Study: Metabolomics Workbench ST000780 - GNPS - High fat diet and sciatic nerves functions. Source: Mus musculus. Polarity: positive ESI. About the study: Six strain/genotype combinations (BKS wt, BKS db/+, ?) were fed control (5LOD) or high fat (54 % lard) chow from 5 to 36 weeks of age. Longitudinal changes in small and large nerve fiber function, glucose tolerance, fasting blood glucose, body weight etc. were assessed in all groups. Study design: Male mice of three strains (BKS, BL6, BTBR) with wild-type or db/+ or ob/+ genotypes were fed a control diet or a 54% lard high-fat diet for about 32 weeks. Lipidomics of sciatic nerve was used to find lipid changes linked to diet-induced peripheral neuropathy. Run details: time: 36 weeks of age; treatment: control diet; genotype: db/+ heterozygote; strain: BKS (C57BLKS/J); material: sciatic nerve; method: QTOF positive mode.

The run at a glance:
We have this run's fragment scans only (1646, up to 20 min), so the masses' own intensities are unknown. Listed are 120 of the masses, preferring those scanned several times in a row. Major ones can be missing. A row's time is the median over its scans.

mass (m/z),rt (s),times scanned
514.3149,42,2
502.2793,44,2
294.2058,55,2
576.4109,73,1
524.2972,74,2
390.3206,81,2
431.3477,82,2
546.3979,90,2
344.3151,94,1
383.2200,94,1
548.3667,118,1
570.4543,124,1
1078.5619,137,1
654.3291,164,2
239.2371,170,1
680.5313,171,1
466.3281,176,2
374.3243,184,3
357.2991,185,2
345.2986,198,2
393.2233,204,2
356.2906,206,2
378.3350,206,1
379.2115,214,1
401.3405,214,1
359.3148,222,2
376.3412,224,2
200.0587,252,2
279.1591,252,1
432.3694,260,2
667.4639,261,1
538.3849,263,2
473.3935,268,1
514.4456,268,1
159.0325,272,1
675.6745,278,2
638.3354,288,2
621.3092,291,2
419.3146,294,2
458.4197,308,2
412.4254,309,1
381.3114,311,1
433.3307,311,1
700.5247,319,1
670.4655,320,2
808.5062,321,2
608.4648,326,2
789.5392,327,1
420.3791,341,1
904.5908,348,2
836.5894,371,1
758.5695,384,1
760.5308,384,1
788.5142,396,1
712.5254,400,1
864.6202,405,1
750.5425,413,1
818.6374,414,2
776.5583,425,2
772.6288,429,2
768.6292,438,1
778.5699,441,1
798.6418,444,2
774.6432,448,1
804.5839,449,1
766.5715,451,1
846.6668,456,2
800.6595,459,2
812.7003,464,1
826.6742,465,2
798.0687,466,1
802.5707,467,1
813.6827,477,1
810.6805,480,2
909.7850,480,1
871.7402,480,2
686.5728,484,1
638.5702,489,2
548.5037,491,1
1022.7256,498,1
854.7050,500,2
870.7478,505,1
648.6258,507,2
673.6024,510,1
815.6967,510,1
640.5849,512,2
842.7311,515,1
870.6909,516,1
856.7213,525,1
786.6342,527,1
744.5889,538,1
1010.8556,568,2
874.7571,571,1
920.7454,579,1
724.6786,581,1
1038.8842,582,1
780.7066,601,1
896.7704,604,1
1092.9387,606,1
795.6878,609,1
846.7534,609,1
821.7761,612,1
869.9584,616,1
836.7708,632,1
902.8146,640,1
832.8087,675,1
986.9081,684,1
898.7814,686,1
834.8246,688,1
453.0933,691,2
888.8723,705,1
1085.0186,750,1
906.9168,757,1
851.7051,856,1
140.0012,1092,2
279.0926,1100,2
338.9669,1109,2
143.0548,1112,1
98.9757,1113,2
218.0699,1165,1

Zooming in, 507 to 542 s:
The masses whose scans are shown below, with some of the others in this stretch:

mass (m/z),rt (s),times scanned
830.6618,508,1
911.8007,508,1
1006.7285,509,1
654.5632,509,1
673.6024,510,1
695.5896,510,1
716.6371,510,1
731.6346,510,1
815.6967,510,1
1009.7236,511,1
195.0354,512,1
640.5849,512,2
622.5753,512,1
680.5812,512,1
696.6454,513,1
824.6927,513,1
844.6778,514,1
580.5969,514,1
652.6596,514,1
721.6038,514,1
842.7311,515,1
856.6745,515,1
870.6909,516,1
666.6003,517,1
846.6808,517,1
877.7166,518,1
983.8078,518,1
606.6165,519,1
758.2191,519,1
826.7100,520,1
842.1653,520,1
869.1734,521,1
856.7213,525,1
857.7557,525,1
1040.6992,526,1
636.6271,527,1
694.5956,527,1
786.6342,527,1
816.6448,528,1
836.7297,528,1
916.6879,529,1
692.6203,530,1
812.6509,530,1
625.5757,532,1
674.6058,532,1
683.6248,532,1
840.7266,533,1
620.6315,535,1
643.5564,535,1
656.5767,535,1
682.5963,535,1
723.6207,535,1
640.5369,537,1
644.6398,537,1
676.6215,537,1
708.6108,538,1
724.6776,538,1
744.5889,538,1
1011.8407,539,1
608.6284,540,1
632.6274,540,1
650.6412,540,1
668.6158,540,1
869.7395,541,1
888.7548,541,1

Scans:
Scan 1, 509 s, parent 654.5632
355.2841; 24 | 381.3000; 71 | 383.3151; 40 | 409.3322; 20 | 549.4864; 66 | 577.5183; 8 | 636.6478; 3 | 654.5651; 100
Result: C39H76NO6+; most likely C39H72O6 as [M+NH4]+. No structure assigned. Confidence 0.99. Likely class: Glycerolipids.
Peak formulas, by exact mass:
- 654.5651 precursor
- 577.5183 C37H69O4+ (C2H7NO2 lost)
- 549.4864 C35H65O4+ (C4H11NO2 lost)
- 409.3322 C25H45O4+
- 383.3151 C23H43O4+
- 381.3000 C23H41O4+
- 355.2841 C21H39O4+

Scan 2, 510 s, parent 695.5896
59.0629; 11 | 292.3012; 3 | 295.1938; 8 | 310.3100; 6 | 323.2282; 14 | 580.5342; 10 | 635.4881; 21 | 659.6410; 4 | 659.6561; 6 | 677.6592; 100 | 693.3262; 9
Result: Likely inorganic or metal-containing ion. Confidence 0.80.

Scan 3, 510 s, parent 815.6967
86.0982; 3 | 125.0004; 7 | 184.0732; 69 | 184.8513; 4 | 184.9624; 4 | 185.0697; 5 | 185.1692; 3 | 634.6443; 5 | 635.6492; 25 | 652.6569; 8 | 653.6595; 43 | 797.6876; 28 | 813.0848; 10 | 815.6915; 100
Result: Lipid: SM 42:1;O2 (C47H95N2O6P, [M+H]+). Only the total of carbons and double bonds is known.
Peak formulas, by exact mass:
- 797.6876 C47H94N2O5P+ (H2O lost)
- 185.0697 C4H14N2O4P+
- 184.0732 C5H15NO4P+
- 125.0004 C2H6O4P+

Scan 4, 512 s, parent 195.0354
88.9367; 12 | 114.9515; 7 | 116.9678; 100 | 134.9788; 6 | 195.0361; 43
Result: Likely inorganic or metal-containing ion. Confidence 0.80.

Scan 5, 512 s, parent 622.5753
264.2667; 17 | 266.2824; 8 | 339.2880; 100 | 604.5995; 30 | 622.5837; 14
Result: The ion is C39H76NO4+. This ion alone may not settle the call. Confidence 0.96.
Peak formulas, by exact mass:
- 622.5837 precursor
- 339.2880 C21H39O3+

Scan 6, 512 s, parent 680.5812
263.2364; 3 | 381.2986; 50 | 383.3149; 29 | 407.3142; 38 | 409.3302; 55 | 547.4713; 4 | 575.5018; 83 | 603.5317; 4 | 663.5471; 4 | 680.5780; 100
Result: triacylglycerol; TG 38:2; C41H74O6; [M+NH4]+.
Peak formulas, by exact mass:
- 680.5780 precursor
- 575.5018 C37H67O4+ (C4H11NO2 lost)
- 547.4713 C35H63O4+ (C6H15NO2 lost)
- 409.3302 C25H45O4+
- 407.3142 C25H43O4+
- 383.3149 C23H43O4+
- 381.2986 C23H41O4+

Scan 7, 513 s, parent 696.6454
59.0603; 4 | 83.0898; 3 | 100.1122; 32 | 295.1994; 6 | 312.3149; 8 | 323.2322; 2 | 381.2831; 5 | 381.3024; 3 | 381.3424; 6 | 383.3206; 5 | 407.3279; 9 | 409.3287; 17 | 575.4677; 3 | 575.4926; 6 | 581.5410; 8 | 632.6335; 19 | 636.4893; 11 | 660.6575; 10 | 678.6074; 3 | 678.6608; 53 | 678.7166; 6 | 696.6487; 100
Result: The ion is C43H86NO5+. A better scan would help confirm this.

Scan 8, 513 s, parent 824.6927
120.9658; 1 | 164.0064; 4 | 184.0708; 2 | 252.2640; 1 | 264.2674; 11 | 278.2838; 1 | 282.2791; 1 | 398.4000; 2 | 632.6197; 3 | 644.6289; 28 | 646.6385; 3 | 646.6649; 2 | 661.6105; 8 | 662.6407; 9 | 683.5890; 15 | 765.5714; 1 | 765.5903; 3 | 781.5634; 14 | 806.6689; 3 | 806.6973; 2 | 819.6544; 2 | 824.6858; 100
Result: Level 3: HexCer 18:1;O2/25:1 | C49H93NO8 | [M+H]+.
Peak formulas, by exact mass:
- 662.6407 C47H82O+•
- 661.6105 C43H81O4+ (C6H13NO4 lost)
- 646.6385 C47H82+•
- 644.6289 C47H80+•
- 398.4000 C25H52NO2+
- 278.2838 C19H36N+
- 264.2674 C18H34N+

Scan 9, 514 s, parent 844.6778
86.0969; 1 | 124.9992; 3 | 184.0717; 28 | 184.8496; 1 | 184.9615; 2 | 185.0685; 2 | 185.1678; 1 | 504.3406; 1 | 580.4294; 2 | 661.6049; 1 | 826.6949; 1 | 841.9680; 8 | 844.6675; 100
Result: The ion is C48H95NO8P+. A better scan would help confirm this.

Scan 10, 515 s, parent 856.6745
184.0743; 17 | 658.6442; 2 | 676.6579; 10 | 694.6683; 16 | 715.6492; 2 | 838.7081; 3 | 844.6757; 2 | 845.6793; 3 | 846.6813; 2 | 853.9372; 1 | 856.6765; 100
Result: Ion formula probably C49H95NO8P+. Confidence 0.73.
Peak formulas, by exact mass:
- 856.6765 precursor
- 694.6683 C44H88NO4+ (C5H7O4P lost)
- 676.6579 C44H86NO3+ (C5H9O5P lost)
- 184.0743 C5H15NO4P+

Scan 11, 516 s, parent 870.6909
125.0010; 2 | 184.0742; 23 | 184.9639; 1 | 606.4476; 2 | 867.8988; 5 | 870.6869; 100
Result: PC 42:2, C50H96NO8P, [M+H]+; phosphatidylcholine by its class-specific fragments. Sum composition; the individual chains are not resolved.
Peak formulas, by exact mass:
- 870.6869 precursor
- 606.4476 C32H65NO7P+
- 184.0742 C5H15NO4P+
- 125.0010 C2H6O4P+

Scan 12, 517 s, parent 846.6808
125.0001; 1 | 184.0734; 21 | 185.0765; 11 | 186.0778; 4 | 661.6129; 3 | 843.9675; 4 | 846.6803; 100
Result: Appears at about the same time as scan 8, and the two masses fit one molecule, C49H93NO8, as [M+H]+ there and [M+Na]+ here. Going by this scan only: Lipid PC 40:1 (C48H94NO8P, [M+H]+); chains and positions are not fixed. The selected precursor is its M+2 isotope peak. Confidence 0.91.

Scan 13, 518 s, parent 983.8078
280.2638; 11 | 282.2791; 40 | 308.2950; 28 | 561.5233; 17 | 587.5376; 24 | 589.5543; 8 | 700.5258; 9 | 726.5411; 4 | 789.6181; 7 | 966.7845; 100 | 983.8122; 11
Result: Ion formula probably C57H112N2O8P+. This ion alone may not settle the call. Confidence 0.58.
Peak formulas, by exact mass:
- 983.8122 precursor
- 966.7845 C57H109NO8P+ (NH3 lost)
- 700.5258 C39H75NO7P+
- 308.2950 C20H38NO+
- 282.2791 C18H36NO+
- 280.2638 C18H34NO+

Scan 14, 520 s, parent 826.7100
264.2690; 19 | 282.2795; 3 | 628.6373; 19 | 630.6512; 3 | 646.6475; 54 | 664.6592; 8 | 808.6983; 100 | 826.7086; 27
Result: The ion is C49H96NO8+.

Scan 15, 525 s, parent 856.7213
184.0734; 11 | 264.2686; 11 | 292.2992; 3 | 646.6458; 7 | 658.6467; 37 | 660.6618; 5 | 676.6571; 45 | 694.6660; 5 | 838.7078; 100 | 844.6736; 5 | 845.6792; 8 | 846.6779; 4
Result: The ion is C50H98NO9+.

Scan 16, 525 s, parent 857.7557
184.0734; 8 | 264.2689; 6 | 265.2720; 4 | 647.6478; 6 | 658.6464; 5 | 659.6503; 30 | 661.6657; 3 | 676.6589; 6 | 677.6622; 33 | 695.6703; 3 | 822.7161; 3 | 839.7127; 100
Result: Ion formula probably C50H101N2O8+. This ion alone may not settle the call.

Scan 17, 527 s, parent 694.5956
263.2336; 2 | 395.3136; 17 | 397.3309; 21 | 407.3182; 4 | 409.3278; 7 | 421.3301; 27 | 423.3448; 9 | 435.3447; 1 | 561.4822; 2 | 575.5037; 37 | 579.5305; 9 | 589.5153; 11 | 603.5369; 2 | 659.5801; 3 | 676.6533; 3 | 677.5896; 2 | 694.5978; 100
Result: C42H80NO6+; most likely C42H76O6 as [M+NH4]+. No structure assigned. Confidence 0.90. Likely class: Glycerolipids. A better scan would help confirm this.
Peak formulas, by exact mass:
- 694.5978 precursor
- 603.5369 C39H71O4+ (C3H9NO2 lost)
- 575.5037 C37H67O4+ (C5H13NO2 lost)
- 421.3301 C26H45O4+
- 407.3182 C25H43O4+
- 397.3309 C24H45O4+

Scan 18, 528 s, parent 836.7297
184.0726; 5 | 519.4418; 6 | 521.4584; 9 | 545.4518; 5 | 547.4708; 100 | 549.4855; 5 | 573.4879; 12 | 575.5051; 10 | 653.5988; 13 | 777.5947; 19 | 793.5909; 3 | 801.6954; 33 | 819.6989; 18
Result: Ion formula probably C51H98NO7+.
Peak formulas, by exact mass:
- 801.6954 C51H93O6+ (H2O + NH3 lost)
- 575.5051 C37H67O4+
- 549.4855 C35H65O4+
- 547.4708 C35H63O4+
- 521.4584 C33H61O4+
- 519.4418 C33H59O4+

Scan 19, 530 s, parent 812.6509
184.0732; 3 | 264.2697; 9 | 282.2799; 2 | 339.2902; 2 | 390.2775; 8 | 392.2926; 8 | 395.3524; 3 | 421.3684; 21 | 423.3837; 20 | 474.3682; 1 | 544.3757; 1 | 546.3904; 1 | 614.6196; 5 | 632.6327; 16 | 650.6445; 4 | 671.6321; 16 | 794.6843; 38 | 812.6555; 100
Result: The ion is C47H91NO7P+. Confidence 0.93. Likely class: Glycerophospholipids.
Peak formulas, by exact mass:
- 812.6555 precursor
- 671.6321 C45H83O3+ (C2H8NO4P lost)
- 650.6445 C42H84NO3+ (C5H7O4P lost)
- 632.6327 C42H82NO2+ (C5H9O5P lost)
- 423.3837 C27H51O3+
- 421.3684 C27H49O3+
- 395.3524 C25H47O3+
- 392.2926 C20H43NO4P+
- 339.2902 C21H39O3+
- 282.2799 C18H36NO+
- 264.2697 C18H34N+
- 184.0732 C5H15NO4P+

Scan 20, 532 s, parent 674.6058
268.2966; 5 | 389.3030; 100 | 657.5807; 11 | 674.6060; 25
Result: Ion formula probably C43H80NO4+. This ion alone may not settle the call.

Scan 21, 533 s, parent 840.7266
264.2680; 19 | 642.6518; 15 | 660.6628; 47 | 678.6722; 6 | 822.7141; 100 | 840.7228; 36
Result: The ion is C50H98NO8+.

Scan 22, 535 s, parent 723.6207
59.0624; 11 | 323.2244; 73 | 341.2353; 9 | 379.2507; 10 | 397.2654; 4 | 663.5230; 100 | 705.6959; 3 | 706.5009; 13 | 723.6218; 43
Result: Ion formula probably C43H83N2O6+. This ion alone may not settle the call.

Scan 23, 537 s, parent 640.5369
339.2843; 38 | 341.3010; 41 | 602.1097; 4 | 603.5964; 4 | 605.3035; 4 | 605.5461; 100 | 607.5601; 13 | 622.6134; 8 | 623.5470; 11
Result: Likely inorganic or metal-containing ion. Confidence 0.80.

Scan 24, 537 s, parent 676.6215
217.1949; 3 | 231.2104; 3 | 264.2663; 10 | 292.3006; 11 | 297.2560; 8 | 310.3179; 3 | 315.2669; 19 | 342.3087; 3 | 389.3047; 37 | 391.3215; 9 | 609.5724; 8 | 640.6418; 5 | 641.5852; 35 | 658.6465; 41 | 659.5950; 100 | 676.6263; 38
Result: Ion formula probably C43H82NO4+.
Peak formulas, by exact mass:
- 676.6263 precursor
- 659.5950 C43H79O4+ (NH3 lost)
- 641.5852 C43H77O3+ (H2O + NH3 lost)
- 391.3215 C25H43O3+
- 315.2669 C22H35O+
- 292.3006 C20H38N+

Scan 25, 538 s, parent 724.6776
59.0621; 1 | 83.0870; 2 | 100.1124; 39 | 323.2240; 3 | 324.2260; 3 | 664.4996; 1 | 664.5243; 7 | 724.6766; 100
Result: Small ions: 100.1124 C6H14N+. Ranked ion formulas (unconfirmed): C45H90NO5+ 0.55. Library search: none.

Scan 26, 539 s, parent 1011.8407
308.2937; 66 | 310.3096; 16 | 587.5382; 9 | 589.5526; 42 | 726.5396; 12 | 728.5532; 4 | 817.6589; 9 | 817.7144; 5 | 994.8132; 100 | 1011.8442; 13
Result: C59H116N2O8P+; most likely C59H112NO8P as [M+NH4]+. No structure assigned. Confidence 0.75.
Peak formulas, by exact mass:
- 1011.8442 precursor
- 817.7144 C47H98N2O6P+ (C12H18O2 lost)
- 589.5526 C34H73N2O5+
- 310.3096 C20H40NO+
- 308.2937 C20H38NO+
Ranked candidates for C59H112NO8P [M+NH4]+:
- 27% CCCCCC=CCC=CCCCCCCCC(=O)OC(COCCCCCCCCCCCCCCCCCC)COP(=O)(O)OCCNC(=O)CCCCCCCC=CCCCCCCCC
- 73% something else

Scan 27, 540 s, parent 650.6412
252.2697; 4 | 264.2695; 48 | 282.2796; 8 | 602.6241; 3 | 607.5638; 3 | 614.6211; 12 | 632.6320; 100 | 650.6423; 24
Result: ceramide; Cer 18:1;O2/24:0; C42H83NO3; [M+H]+.
Peak formulas, by exact mass:
- 650.6423 precursor
- 632.6320 C42H82NO2+ (H2O lost)
- 614.6211 C42H80NO+ (2 H2O lost)
- 282.2796 C18H36NO+
- 264.2695 C18H34N+
- 252.2697 C17H34N+

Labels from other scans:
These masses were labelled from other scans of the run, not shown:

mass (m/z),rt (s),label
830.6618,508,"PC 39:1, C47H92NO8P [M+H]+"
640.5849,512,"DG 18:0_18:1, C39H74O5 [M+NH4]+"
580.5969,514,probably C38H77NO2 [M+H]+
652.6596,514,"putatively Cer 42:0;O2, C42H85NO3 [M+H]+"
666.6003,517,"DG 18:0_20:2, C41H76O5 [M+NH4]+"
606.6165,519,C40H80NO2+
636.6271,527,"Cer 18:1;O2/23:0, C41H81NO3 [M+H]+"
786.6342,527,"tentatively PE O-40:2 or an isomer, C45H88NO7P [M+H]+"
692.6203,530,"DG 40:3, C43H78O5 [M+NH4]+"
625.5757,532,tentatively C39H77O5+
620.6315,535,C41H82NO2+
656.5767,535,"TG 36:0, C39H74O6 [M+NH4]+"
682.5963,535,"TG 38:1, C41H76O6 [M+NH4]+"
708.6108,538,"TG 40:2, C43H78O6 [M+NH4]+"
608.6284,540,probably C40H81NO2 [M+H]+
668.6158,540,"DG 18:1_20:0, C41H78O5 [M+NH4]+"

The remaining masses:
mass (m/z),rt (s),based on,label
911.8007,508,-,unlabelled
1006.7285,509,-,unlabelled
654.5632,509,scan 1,probably C39H72O6 [M+NH4]+
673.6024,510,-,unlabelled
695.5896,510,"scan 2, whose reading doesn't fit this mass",unlabelled
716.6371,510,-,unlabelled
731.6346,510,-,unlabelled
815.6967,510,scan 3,"SM 42:1;O2, C47H95N2O6P [M+H]+"
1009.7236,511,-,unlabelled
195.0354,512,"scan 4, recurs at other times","probably an inorganic or metal-containing ion (perhaps background, or a peak's tail)"
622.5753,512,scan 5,probably C39H76NO4+
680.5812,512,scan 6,"TG 38:2, C41H74O6 [M+NH4]+"
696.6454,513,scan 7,probably C43H86NO5+
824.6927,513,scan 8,"HexCer 18:1;O2/25:1, C49H93NO8 [M+H]+"
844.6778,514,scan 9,probably C48H95NO8P+
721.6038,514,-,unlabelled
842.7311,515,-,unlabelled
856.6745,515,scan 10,tentatively C49H95NO8P+
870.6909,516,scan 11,"PC 42:2, C50H96NO8P [M+H]+"
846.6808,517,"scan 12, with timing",probably [M+Na]+ of the molecule that gives 824.6927 (HexCer 18:1;O2/25:1)
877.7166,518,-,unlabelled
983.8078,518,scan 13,tentatively C57H112N2O8P+
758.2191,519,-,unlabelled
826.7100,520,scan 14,probably C49H96NO8+
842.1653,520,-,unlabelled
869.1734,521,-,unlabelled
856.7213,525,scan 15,probably C50H98NO9+
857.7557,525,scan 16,tentatively C50H101N2O8+
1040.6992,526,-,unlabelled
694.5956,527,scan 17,probably C42H76O6 [M+NH4]+
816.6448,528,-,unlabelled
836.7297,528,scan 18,tentatively C51H98NO7+
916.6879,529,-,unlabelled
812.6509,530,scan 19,C47H91NO7P+
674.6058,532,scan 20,tentatively C43H80NO4+
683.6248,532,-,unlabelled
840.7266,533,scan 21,probably C50H98NO8+
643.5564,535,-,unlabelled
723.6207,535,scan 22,tentatively C43H83N2O6+
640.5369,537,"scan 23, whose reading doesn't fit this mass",unlabelled
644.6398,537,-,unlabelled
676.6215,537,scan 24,tentatively C43H82NO4+
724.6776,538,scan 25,unlabelled
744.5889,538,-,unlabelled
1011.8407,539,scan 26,probably C59H112NO8P [M+NH4]+
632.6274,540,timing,probably [M+H-H2O]+ of the molecule that gives 650.6412 (Cer 18:1;O2/24:0)
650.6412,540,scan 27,"Cer 18:1;O2/24:0, C42H83NO3 [M+H]+"
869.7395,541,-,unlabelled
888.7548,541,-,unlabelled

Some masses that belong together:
- At 513 s, 2 masses probably come from one molecule, HexCer 18:1;O2/25:1 (C49H93NO8): 824.6927 [M+H]+ and 846.6808 [M+Na]+.
- At 540 s, 2 masses probably come from one molecule, Cer 18:1;O2/24:0 (C42H83NO3): 650.6412 [M+H]+ and 632.6274 [M+H-H2O]+.